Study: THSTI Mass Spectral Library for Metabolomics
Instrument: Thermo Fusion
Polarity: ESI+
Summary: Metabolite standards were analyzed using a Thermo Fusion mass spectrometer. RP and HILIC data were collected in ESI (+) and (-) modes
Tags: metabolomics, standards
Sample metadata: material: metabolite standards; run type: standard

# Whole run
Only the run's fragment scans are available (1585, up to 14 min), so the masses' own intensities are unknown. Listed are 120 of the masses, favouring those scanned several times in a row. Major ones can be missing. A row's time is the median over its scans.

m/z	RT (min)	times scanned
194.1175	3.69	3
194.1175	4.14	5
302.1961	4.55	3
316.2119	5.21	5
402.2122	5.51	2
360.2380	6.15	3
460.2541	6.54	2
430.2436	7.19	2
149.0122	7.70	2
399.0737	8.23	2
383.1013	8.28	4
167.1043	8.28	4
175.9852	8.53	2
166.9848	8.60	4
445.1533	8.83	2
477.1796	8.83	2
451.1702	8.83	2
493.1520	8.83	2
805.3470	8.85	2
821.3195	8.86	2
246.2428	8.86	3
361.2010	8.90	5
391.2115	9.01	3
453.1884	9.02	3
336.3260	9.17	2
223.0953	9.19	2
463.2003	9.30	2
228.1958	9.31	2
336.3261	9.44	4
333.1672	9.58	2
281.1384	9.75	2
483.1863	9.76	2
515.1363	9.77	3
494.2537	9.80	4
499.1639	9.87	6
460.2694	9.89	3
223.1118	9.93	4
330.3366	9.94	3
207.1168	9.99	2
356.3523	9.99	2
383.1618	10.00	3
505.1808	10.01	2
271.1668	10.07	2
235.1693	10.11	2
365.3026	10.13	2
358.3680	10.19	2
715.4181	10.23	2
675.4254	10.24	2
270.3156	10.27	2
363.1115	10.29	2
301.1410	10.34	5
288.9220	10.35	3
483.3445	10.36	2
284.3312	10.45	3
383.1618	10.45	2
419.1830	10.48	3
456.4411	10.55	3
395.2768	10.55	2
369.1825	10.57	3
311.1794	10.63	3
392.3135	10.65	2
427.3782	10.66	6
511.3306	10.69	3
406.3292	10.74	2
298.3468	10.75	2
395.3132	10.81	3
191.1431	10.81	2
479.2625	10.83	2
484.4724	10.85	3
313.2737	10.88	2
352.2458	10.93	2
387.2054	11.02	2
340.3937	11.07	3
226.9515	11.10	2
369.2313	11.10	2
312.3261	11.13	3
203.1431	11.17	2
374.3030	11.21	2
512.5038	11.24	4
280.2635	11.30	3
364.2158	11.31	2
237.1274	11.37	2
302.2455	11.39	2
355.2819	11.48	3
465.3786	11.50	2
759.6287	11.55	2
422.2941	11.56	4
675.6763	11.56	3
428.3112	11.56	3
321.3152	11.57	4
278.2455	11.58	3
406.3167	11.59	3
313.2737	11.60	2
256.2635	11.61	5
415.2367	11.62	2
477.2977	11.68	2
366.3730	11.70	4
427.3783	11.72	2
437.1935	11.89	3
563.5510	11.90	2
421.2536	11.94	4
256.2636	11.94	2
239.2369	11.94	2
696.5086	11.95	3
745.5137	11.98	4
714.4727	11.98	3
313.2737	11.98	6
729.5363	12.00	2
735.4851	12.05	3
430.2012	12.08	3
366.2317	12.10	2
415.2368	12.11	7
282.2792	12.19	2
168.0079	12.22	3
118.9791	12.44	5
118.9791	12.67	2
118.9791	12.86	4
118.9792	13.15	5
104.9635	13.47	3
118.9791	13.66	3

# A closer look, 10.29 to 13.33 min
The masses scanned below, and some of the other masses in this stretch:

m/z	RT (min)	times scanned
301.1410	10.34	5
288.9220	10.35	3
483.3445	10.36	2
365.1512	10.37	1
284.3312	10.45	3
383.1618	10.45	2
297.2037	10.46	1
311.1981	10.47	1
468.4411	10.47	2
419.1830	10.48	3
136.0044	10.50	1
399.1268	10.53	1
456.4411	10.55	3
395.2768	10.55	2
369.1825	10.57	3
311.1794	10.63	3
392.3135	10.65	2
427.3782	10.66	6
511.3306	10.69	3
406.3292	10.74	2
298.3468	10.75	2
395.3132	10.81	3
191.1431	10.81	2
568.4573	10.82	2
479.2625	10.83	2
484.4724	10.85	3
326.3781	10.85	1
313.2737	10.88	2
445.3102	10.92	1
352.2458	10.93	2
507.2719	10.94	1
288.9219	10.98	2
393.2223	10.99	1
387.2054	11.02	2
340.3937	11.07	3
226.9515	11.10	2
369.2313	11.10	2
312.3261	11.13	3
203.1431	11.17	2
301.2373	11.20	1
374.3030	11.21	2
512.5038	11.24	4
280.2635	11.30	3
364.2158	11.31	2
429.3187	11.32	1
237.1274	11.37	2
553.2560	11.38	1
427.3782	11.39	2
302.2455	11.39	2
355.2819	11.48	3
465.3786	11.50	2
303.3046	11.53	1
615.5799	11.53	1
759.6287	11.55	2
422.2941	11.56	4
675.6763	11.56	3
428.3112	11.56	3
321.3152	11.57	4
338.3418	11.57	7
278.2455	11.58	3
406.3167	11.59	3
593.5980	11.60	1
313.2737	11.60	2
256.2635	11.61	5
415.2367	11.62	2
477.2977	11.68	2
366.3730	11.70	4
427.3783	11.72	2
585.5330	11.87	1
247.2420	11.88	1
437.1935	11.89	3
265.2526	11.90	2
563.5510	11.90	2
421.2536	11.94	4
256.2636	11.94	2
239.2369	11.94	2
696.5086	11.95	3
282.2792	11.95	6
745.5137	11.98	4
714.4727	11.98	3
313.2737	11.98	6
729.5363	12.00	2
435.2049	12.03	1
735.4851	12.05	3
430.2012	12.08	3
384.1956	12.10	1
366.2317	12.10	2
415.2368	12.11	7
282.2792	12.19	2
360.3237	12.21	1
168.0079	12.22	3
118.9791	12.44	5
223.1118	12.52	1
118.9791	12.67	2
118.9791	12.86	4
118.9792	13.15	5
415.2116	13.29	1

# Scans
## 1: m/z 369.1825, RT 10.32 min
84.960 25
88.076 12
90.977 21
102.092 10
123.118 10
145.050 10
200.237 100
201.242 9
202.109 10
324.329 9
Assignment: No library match. No formula scored well. By mass alone: 145.050 C6H9O4+, 102.092 C5H12NO+, 88.076 C4H10NO+.

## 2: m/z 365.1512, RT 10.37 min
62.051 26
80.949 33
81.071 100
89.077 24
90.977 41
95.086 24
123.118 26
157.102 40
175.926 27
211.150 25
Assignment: Best ion formula, uncertain: C24H22NaO2+. Another ion of the same compound would help confirm this.

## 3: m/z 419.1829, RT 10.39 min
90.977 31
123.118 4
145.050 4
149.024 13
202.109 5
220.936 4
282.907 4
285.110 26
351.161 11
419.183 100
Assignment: Best ion formula, uncertain: C24H28NaO5+. Another ion of the same compound would help confirm this. (p = 0.68).
Assigned peaks:
123.118: C9H15+
145.050: C6H9O4+
149.024: C8H5O3+
285.110: C15H18NaO4+
351.161: C22H23O4+
419.183: C24H28NaO5+ (precursor)

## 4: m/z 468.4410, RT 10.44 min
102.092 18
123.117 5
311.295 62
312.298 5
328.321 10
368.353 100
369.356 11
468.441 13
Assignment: [M+H]+ of C29H57NO3; a weak lead is CCCCCCCCCCCCCCCCCC(=O)OCCN1C(C)(C)CC(O)CC1(C)C or something close to it. (p = 0.62). Likely class: Fatty Acyls.
Assigned peaks:
102.092: C5H12NO+
123.117: C9H15+
311.295: C20H39O2+
328.321: C20H42NO2+
368.353: C23H46NO2+
468.441: C29H58NO3+ (precursor)

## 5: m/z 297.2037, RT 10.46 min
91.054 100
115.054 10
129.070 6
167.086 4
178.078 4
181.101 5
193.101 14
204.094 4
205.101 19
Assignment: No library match. No formula scored well. By mass alone: 91.054 C7H7+. Commonly read as 91.054 (benzyl or tropylium), though other structures fit.

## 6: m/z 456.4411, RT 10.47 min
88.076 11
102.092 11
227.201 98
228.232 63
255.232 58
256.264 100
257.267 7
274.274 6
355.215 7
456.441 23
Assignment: Best ion formula, uncertain: C28H58NO3+. (p = 0.83).
Assigned peaks:
88.076: C4H10NO+
102.092: C5H12NO+
227.201: C14H27O2+
228.232: C14H30NO+
255.232: C16H31O2+
256.264: C16H34NO+
274.274: C16H36NO2+
456.441: C28H58NO3+ (precursor)

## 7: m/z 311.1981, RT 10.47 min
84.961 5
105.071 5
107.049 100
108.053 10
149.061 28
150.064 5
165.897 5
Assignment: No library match. Candidate ion formulas, none certain: C14H32O5P+ 0.12. By mass alone: 107.049 C7H7O+.

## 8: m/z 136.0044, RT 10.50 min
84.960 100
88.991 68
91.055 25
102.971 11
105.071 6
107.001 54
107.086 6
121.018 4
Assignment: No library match. No formula scored well.

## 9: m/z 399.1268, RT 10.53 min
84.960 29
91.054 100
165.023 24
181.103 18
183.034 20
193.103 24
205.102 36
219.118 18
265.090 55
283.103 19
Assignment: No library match. No formula scored well. By mass alone: 91.054 C7H7+. Commonly read as 91.054 (benzyl or tropylium), though other structures fit.

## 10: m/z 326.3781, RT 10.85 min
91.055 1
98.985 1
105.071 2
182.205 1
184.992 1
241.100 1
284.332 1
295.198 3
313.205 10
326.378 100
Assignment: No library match. No formula scored well. By mass alone: 105.071 C8H9+, 91.055 C7H7+.

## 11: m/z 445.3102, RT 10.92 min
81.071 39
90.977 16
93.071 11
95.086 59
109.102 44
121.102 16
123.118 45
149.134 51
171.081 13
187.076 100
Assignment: Likely Menaquinone-4, CC(C)=CCCC(C)=CCCC(C)=CCCC(C)=CCC1=C(C)C(=O)c2ccccc2C1=O (C31H40O2, [M+H]+). (p = 0.76). Likely class: Prenol lipids.
Assigned peaks:
81.071: C6H9+
93.071: C7H9+
95.086: C7H11+
109.102: C8H13+
121.102: C9H13+
123.118: C9H15+ (*C=C(C)CCC=C(C)C)
149.134: C11H17+
171.081: C12H11O+
187.076: C12H11O2+ (*CC1=C(C)C(=O)c2ccccc2C1=O)
Possible structures (probability):
0.76 Menaquinone-4, CC(C)=CCCC(C)=CCCC(C)=CCCC(C)=CCC1=C(C)C(=O)c2ccccc2C1=O as [M+H]+
0.11 CC(C)=CCCC(C)=CCCC(C)=CCCC1(C)C=Cc2c(C)c(O)c3ccccc3c2O1 as [M+H]+
0.05 CC(C)=CCCC(C)=CCCC(C)=CCCC(C)=CCCC1=CC(=O)c2ccccc2C1=O as [M+H]+
0.03 CC(C)=CCCC(C)=CCCC(C)=CCCC(C)(O)C=Cc1c(C)c(O)c2ccccc2c1O as [M+H-H2O]+
0.05 other

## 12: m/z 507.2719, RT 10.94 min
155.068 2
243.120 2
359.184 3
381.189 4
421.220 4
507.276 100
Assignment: Best ion formula, uncertain: C29H40NaO6+. A better scan would help confirm this.

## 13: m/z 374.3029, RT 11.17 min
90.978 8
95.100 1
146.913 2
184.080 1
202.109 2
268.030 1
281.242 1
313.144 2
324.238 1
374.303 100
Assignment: Best ion formula, uncertain: C22H41NNaO2+. Another ion of the same compound would help confirm this.

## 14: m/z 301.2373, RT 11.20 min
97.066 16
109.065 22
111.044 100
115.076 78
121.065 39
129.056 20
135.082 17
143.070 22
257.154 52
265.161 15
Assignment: Likely formula C17H32O4 ([M+H]+, ion C17H33O4+). (p = 0.78).
Assigned peaks:
97.066: C6H9O+
109.065: C7H9O+
111.044: C6H7O2+
115.076: C6H11O2+
121.065: C8H9O+
129.056: C6H9O3+
135.082: C9H11O+
143.070: C7H11O3+
Possible structures for C17H32O4 [M+H]+ (probability):
0.08 1-O-methyl 6-O-(8-methylnonyl) hexanedioate, COC(=O)CCCCC(=O)OCCCCCCCC(C)C
0.05 6-O-decyl 1-O-methyl hexanedioate, CCCCCCCCCCOC(=O)CCCCC(=O)OC (in silico)
0.87 other

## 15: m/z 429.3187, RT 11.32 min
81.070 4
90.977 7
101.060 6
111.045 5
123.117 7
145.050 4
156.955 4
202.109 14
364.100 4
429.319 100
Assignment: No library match. No formula scored well. By mass alone: 123.117 C9H15+, 101.060 C5H9O2+, 81.070 C6H9+.

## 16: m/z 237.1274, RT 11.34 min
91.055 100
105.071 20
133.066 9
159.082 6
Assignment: Best ion formula, uncertain: C17H17O+. This spectrum alone may not be enough to confirm it. (p = 0.80).
Assigned peaks:
91.055: C7H7+
105.071: C8H9+

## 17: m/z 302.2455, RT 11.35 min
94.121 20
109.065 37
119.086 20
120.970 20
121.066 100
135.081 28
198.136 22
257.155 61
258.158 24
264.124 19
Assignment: Composition C18H33NNaO+; not identified further. Another ion of the same compound would help confirm this. Much of the strong signal is not assigned to this ion.

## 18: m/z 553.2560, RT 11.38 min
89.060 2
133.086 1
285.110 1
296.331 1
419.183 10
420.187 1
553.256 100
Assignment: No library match. No formula scored well. By mass alone: 133.086 C6H13O3+, 89.060 C4H9O2+. Commonly read as 89.060 (polyethylene glycol unit), though other structures fit.

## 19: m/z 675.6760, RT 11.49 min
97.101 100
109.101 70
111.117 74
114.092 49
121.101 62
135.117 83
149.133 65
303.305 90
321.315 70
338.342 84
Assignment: Composition C44H87N2O2+; not identified further. (p = 0.99). Likely class: Fatty Acyls.
Assigned peaks:
97.101: C7H13+
109.101: C8H13+
111.117: C8H15+
114.092: C6H12NO+
121.101: C9H13+
135.117: C10H15+
149.133: C11H17+
303.305: C22H39+
321.315: C22H41O+
338.342: C22H44NO+

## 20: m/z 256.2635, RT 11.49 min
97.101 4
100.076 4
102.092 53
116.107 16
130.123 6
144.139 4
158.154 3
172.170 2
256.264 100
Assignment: Composition C16H34NO+; not identified further. (p = 1.00). Likely class: Fatty Acyls.
Assigned peaks:
97.101: C7H13+
100.076: C5H10NO+
102.092: C5H12NO+
116.107: C6H14NO+
130.123: C7H16NO+
144.139: C8H18NO+
158.154: C9H20NO+
172.170: C10H22NO+
256.264: C16H34NO+ (precursor)

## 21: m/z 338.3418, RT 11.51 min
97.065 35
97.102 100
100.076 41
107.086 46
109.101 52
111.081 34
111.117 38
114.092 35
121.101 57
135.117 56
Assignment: Composition C22H44NO+; not identified further. (p = 1.00). Likely class: Fatty Acyls. Possibly formed in the source.
Assigned peaks:
97.065: C6H9O+
97.102: C7H13+
100.076: C5H10NO+
107.086: C8H11+
109.101: C8H13+
111.081: C7H11O+
111.117: C8H15+
114.092: C6H12NO+
121.101: C9H13+
135.117: C10H15+

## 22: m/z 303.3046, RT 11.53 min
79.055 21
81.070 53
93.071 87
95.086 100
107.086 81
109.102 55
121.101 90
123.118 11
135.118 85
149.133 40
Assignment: Composition C22H39+; not identified further. (p = 0.98).
Assigned peaks:
79.055: C6H7+
81.070: C6H9+
93.071: C7H9+
95.086: C7H11+
107.086: C8H11+
109.102: C8H13+
121.101: C9H13+
123.118: C9H15+
135.118: C10H15+
149.133: C11H17+
Possible structures for C22H40O [M+H-H2O]+ (probability):
0.05 2-ethyl-3-[(2Z,5Z)-octadeca-2,5-dienyl]oxirane, CCCCCCCCCCCCC=CCC=CCC1OC1CC
0.03 CCC=CCC=CCC=CC(O)CCCCCCCCCCC (in silico)
0.03 2-dodecyl-3-[(2Z,5Z)-octa-2,5-dienyl]oxirane, CCC=CCC=CCC1OC1CCCCCCCCCCCC
0.89 other

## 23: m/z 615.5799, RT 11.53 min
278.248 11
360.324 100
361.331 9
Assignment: Composition C38H76N2NaO2+; not identified further. Another ion of the same compound would help confirm this. (p = 0.95).
Assigned peaks:
278.248: C18H32NO+
360.324: C22H43NNaO+

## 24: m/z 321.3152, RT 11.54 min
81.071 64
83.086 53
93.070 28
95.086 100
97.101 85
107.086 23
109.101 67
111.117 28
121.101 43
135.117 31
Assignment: Composition C22H41O+; not identified further. (p = 1.00). Likely class: Fatty Acyls. Possibly formed in the source.
Assigned peaks:
81.071: C6H9+
83.086: C6H11+
93.070: C7H9+
95.086: C7H11+
97.101: C7H13+
107.086: C8H11+
109.101: C8H13+
111.117: C8H15+
121.101: C9H13+
135.117: C10H15+

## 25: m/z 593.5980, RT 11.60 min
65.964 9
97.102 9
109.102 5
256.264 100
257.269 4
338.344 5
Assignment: Composition C38H77N2O2+; not identified further. (p = 0.97).
Assigned peaks:
97.102: C7H13+
109.102: C8H13+
256.264: C16H34NO+

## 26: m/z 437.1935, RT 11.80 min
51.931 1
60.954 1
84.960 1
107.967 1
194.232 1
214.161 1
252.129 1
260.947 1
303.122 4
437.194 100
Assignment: Likely formula C24H30O6 ([M+Na]+, ion C24H30NaO6+).

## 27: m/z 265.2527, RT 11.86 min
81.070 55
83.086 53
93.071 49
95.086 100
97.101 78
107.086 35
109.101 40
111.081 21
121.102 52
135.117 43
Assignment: Composition C18H33O+; not identified further. (p = 1.00). Likely class: Fatty Acyls.
Assigned peaks:
81.070: C6H9+
83.086: C6H11+
93.071: C7H9+
95.086: C7H11+
97.101: C7H13+
107.086: C8H11+
109.101: C8H13+
111.081: C7H11O+
121.102: C9H13+
135.117: C10H15+

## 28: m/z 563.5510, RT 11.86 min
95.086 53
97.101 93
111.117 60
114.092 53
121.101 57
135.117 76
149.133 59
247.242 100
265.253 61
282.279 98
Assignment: Composition C36H71N2O2+; not identified further. (p = 1.00). Likely class: Fatty Acyls.
Assigned peaks:
95.086: C7H11+
97.101: C7H13+
111.117: C8H15+
114.092: C6H12NO+
121.101: C9H13+
135.117: C10H15+
149.133: C11H17+
247.242: C18H31+
265.253: C18H33O+
282.279: C18H36NO+

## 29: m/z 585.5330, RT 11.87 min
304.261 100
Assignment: Composition C36H70N2NaO2+; not identified further. Another ion of the same compound would help confirm this. (p = 0.98).
Assigned peaks:
304.261: C18H35NNaO+

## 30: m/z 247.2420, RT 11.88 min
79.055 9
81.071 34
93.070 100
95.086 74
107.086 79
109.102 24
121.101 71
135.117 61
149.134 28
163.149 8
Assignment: Composition C18H31+; not identified further. (p = 1.00).
Assigned peaks:
79.055: C6H7+
81.071: C6H9+
93.070: C7H9+
95.086: C7H11+
107.086: C8H11+
109.102: C8H13+
121.101: C9H13+
135.117: C10H15+
149.134: C11H17+
163.149: C12H19+

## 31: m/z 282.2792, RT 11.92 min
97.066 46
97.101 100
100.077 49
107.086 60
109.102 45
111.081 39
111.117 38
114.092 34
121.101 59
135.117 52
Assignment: Composition C18H36NO+; not identified further. (p = 1.00). Likely class: Fatty Acyls. Possibly formed in the source.
Assigned peaks:
97.066: C6H9O+
97.101: C7H13+
100.077: C5H10NO+
107.086: C8H11+
109.102: C8H13+
111.081: C7H11O+
111.117: C8H15+
114.092: C6H12NO+
121.101: C9H13+
135.117: C10H15+

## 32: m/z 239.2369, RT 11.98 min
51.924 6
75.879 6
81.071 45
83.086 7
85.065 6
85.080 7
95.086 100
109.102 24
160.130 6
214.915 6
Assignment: A weak lead: FOH 16:2, C16H30O, [M+H]+. (p = 0.51).
Assigned peaks:
81.071: C6H9+
83.086: C6H11+
85.065: C5H9O+
95.086: C7H11+
109.102: C8H13+

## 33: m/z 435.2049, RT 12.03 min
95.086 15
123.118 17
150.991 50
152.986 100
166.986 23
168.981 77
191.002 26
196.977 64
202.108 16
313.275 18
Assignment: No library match. No formula scored well. By mass alone: 95.086 C7H11+.

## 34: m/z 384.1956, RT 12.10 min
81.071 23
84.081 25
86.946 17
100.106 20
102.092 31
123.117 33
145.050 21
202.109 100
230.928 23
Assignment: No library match. No formula scored well. By mass alone: 145.050 C6H9O4+, 123.117 C9H15+, 102.092 C5H12NO+, 84.081 C5H10N+, 81.071 C6H9+. Commonly read as 84.081 (lysine or pipecolate immonium), though other structures fit.

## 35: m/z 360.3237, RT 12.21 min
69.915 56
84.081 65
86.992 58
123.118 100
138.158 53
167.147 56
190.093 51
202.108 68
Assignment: Composition C22H43NNaO+; not identified further. Another ion of the same compound would help confirm this. Much of the strong signal is not assigned to this ion.

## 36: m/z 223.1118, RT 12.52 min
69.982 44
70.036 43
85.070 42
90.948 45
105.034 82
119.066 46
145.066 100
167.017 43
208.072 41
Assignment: Best ion formula, uncertain: C16H15O+. Much of the strong signal is not assigned to this ion.

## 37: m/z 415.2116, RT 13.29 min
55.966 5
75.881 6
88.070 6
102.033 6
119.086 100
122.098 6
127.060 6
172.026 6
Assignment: Best ion formula, uncertain: C24H31O6+. (p = 0.86).
Assigned peaks:
119.086: C9H11+

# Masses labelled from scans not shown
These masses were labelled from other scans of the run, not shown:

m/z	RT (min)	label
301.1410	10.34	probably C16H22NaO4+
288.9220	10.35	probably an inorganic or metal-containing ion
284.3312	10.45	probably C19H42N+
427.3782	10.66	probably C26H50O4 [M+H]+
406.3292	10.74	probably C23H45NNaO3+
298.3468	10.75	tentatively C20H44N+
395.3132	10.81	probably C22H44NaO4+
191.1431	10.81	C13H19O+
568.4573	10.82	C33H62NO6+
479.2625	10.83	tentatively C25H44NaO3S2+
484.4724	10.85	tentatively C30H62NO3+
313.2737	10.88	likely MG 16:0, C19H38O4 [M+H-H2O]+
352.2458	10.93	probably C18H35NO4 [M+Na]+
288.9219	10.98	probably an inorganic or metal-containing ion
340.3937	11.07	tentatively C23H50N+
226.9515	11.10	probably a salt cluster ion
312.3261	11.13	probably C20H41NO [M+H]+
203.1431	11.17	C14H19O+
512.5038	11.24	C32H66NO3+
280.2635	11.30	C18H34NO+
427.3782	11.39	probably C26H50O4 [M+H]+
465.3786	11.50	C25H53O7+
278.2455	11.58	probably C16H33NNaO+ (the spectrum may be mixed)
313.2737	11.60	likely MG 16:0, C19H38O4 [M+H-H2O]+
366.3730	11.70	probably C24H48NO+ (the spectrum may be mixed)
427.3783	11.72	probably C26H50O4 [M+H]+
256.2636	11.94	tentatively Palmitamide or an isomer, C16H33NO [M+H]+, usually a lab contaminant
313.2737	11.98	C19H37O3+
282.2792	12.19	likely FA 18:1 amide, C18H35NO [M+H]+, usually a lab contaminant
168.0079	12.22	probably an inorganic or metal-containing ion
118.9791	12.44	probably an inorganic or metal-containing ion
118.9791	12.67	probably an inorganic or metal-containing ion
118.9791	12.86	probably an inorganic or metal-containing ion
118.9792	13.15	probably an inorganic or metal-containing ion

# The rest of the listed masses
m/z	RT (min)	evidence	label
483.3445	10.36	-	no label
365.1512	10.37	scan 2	tentatively C24H22NaO2+
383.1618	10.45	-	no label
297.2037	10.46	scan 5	no label
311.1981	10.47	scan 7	no label
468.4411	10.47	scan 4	tentatively CCCCCCCCCCCCCCCCCC(=O)OCCN1C(C)(C)CC(O)CC1(C)C or an isomer, C29H57NO3 [M+H]+, usually a lab contaminant
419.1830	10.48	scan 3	tentatively C24H28NaO5+
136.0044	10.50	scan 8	no label
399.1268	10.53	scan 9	no label
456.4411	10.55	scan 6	tentatively C28H58NO3+
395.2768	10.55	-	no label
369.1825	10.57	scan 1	no label
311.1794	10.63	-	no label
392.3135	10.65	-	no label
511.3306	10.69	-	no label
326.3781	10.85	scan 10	no label
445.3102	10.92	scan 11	likely Menaquinone-4, C31H40O2 [M+H]+
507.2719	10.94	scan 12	tentatively C29H40NaO6+
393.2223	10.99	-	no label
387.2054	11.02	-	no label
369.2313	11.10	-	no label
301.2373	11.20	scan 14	probably C17H32O4 [M+H]+
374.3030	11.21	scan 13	tentatively C22H41NNaO2+
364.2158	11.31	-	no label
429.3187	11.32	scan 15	no label
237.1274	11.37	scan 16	tentatively C17H17O+
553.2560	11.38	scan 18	no label
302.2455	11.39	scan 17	probably C18H33NNaO+ (the spectrum may be mixed)
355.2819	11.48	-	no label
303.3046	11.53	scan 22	C22H39+
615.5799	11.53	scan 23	probably C38H76N2NaO2+
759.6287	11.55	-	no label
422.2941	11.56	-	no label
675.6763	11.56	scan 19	C44H87N2O2+
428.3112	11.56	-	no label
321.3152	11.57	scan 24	C22H41O+
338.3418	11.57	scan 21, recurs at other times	C22H44NO+ (perhaps background, or a peak's tail)
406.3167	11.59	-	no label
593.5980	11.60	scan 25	C38H77N2O2+
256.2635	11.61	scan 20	C16H34NO+
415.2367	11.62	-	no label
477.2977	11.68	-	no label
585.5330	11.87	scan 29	probably C36H70N2NaO2+
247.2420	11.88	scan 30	C18H31+
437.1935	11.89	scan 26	probably C24H30O6 [M+Na]+
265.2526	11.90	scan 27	C18H33O+
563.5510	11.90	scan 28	C36H71N2O2+
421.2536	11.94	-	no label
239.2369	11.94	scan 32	tentatively FOH 16:2, C16H30O [M+H]+
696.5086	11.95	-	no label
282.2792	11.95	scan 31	C18H36NO+
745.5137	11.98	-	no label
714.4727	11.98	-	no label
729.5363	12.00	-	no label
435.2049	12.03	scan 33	no label
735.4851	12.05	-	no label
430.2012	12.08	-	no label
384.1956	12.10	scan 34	no label
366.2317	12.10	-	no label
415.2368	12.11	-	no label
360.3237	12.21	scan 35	probably C22H43NNaO+ (the spectrum may be mixed)
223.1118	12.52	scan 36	tentatively C16H15O+ (the spectrum may be mixed)
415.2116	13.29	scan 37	tentatively C24H31O6+